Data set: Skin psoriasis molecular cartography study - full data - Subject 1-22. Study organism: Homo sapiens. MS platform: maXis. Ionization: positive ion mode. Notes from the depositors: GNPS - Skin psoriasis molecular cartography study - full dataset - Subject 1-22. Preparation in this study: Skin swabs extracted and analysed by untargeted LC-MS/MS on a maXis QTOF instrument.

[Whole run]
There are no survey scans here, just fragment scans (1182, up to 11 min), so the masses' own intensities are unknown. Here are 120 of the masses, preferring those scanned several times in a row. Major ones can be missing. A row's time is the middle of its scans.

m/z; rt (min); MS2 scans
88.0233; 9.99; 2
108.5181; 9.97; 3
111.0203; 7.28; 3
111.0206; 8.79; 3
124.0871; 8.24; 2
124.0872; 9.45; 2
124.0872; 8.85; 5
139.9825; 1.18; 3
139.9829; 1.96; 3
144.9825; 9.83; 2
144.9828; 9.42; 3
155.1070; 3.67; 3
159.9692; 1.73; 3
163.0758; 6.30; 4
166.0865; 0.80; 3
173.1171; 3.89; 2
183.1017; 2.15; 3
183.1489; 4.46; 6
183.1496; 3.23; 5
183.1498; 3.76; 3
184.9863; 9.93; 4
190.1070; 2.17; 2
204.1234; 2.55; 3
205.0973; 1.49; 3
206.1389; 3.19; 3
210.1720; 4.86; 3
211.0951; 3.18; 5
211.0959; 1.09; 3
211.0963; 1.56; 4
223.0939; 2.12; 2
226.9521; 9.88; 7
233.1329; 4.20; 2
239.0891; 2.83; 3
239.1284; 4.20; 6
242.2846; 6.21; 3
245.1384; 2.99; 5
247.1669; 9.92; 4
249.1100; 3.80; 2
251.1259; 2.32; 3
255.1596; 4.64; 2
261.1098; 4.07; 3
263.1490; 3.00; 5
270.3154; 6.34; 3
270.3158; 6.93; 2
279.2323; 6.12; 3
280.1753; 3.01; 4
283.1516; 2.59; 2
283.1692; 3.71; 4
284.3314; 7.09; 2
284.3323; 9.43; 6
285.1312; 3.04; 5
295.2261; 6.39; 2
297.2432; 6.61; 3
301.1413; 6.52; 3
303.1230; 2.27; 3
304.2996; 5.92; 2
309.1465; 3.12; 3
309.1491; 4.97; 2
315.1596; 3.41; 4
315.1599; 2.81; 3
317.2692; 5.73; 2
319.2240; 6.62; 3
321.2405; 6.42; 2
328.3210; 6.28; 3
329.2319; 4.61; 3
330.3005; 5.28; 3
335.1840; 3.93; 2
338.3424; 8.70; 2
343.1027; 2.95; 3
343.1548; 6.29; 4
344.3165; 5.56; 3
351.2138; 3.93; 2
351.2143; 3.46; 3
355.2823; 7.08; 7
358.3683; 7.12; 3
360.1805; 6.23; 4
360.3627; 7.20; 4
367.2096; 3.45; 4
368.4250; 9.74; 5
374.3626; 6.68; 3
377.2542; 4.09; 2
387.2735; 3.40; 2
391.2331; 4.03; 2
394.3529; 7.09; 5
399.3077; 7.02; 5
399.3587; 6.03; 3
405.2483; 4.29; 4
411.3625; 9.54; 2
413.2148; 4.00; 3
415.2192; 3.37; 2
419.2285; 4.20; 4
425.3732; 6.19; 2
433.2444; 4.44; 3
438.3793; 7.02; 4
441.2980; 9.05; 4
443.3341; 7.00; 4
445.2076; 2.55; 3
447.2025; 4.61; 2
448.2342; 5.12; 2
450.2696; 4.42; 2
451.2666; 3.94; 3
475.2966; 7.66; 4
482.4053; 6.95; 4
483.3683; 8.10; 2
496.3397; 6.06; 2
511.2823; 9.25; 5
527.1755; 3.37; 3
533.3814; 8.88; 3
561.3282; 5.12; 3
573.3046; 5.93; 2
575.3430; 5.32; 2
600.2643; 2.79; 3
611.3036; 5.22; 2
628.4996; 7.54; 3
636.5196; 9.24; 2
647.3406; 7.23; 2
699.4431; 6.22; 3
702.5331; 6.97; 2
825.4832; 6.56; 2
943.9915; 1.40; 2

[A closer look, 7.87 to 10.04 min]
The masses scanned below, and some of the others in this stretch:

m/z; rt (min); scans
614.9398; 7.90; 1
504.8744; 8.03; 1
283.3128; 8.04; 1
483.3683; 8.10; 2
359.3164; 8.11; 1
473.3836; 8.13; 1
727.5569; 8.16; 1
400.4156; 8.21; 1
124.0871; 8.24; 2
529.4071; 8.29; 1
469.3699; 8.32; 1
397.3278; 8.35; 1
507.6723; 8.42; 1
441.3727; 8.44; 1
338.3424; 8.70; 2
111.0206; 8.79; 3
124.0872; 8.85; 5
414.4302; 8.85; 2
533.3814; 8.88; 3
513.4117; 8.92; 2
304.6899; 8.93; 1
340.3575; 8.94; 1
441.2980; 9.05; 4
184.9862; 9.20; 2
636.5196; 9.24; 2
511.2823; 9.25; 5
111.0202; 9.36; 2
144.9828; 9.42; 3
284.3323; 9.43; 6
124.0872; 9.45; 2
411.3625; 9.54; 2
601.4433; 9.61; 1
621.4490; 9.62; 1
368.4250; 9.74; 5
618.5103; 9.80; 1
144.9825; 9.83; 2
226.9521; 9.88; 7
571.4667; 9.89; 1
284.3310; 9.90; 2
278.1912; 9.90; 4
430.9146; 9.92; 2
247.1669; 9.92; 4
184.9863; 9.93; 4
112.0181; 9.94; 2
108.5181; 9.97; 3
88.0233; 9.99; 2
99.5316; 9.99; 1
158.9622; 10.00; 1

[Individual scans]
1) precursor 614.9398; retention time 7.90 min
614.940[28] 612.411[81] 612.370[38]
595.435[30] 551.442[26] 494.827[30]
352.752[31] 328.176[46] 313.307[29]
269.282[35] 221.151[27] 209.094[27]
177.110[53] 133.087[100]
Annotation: No annotation.

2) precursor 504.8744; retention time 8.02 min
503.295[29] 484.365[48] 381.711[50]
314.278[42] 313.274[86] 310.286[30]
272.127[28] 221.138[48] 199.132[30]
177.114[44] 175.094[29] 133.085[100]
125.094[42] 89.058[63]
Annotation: No annotation.

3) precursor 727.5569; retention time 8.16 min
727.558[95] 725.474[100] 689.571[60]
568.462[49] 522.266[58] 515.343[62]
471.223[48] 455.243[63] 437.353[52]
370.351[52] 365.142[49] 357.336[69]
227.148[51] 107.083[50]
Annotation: Best ion formula, uncertain: C38H79O12+. This ion alone may not settle the call. Some main peaks are unassigned, so the spectrum may be mixed.

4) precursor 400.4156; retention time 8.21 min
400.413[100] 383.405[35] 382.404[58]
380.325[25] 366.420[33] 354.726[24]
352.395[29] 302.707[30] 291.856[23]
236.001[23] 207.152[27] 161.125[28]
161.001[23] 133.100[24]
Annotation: Best ion formula, uncertain: C25H54NO2+. Some main peaks are unassigned, so the spectrum may be mixed.

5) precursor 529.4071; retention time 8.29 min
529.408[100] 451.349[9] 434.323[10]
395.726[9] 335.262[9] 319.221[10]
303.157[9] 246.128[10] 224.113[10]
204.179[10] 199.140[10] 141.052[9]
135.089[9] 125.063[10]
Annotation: Best ion formula, uncertain: C28H58NaO7+. This ion alone may not settle the call.

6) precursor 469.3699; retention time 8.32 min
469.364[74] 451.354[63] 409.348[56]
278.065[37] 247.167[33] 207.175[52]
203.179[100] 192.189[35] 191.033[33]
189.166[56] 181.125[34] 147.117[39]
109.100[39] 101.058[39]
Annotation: Best ion formula, uncertain: C31H49O3+. Some main peaks are unassigned, so the spectrum may be mixed.

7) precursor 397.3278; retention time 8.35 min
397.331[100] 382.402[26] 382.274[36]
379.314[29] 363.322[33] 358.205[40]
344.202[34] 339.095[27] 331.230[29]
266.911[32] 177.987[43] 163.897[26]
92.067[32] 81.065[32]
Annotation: Best ion formula, uncertain: C22H46NaO4+. This ion alone may not settle the call. Some main peaks are unassigned, so the spectrum may be mixed.

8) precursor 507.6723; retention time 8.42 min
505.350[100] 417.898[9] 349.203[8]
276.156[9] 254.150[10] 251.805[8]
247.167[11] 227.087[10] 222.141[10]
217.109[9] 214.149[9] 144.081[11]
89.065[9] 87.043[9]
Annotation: Fragments with one fitting formula: 144.081 C10H10N+.

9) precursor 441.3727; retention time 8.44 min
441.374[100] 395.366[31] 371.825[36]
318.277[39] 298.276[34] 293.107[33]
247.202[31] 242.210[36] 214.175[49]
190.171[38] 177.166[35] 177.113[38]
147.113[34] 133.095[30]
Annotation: Best ion formula, uncertain: C30H49O2+. Some main peaks are unassigned, so the spectrum may be mixed.

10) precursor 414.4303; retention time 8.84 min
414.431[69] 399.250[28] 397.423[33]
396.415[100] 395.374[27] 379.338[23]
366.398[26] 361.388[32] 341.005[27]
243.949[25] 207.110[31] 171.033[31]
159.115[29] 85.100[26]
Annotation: Best ion formula, uncertain: C26H56NO2+. Some main peaks are unassigned, so the spectrum may be mixed.

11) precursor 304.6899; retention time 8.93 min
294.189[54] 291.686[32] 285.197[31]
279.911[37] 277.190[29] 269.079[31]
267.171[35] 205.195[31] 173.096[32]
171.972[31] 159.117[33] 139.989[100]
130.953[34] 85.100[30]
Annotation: Fragments with one fitting formula: 85.100 C6H13+.

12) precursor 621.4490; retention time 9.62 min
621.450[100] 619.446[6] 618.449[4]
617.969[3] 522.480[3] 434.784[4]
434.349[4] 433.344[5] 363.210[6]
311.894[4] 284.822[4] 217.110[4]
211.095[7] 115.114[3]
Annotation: Best ion formula, uncertain: C38H62NaO5+. This ion alone may not settle the call.

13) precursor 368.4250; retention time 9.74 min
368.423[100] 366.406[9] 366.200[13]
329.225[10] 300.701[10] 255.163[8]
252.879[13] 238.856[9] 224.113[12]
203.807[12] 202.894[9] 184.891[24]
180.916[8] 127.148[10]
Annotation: Best ion formula, uncertain: C25H54N+.

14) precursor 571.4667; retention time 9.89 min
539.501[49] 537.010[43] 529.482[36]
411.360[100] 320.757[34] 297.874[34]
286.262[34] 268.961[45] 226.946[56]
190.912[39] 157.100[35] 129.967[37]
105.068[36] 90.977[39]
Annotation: Best ion formula, uncertain: C37H63O4+. A better scan would help confirm this. Some main peaks are unassigned, so the spectrum may be mixed.

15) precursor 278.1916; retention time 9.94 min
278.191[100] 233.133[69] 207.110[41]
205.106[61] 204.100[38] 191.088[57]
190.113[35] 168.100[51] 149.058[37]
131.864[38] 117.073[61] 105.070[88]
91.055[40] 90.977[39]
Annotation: Best ion formula, uncertain: C20H24N+. Some main peaks are unassigned, so the spectrum may be mixed.

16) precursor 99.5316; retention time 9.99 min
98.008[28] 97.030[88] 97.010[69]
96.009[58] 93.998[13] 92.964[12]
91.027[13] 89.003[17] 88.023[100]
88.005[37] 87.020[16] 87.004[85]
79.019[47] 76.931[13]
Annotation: Unassigned.

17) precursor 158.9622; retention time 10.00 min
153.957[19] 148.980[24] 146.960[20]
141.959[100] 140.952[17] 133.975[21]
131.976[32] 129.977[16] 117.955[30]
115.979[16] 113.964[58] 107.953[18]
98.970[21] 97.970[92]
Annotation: Losses from the precursor: H2O to 140.952.

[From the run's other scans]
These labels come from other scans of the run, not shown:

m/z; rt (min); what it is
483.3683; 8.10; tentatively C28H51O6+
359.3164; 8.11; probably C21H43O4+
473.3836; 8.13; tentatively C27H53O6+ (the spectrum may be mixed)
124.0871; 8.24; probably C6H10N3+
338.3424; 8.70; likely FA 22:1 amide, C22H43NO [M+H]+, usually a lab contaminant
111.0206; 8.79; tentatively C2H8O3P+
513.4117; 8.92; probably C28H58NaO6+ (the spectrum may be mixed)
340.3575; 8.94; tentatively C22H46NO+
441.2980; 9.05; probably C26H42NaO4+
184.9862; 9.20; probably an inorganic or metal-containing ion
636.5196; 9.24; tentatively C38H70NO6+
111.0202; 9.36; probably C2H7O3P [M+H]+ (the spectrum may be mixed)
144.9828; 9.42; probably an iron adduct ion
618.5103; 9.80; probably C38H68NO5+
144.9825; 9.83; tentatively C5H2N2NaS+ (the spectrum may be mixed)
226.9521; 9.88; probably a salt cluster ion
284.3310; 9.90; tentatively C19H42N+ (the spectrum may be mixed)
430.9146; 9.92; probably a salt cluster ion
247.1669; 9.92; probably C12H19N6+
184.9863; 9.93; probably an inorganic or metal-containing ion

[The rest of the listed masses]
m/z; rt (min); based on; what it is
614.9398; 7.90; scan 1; not assigned
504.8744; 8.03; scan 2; not assigned
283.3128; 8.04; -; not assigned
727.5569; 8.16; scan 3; tentatively C38H79O12+ (the spectrum may be mixed)
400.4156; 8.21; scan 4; tentatively C25H54NO2+ (the spectrum may be mixed)
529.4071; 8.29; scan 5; tentatively C28H58NaO7+
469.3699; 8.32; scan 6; tentatively C31H49O3+ (the spectrum may be mixed)
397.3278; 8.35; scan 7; tentatively C22H46NaO4+ (the spectrum may be mixed)
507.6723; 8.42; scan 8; not assigned
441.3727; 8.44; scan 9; tentatively C30H49O2+ (the spectrum may be mixed)
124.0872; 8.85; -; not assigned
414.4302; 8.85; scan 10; tentatively C26H56NO2+ (the spectrum may be mixed)
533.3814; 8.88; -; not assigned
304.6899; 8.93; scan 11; not assigned
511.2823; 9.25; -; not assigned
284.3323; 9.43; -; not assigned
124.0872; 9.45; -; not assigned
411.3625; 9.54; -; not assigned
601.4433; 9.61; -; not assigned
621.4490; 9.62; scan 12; tentatively C38H62NaO5+
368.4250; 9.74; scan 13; tentatively C25H54N+
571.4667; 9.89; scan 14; tentatively C37H63O4+ (the spectrum may be mixed)
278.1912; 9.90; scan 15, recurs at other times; tentatively C20H24N+ (the spectrum may be mixed) (perhaps background, or a peak's tail)
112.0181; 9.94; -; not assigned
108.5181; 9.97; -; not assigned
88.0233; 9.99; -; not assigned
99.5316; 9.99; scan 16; not assigned
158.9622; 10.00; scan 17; not assigned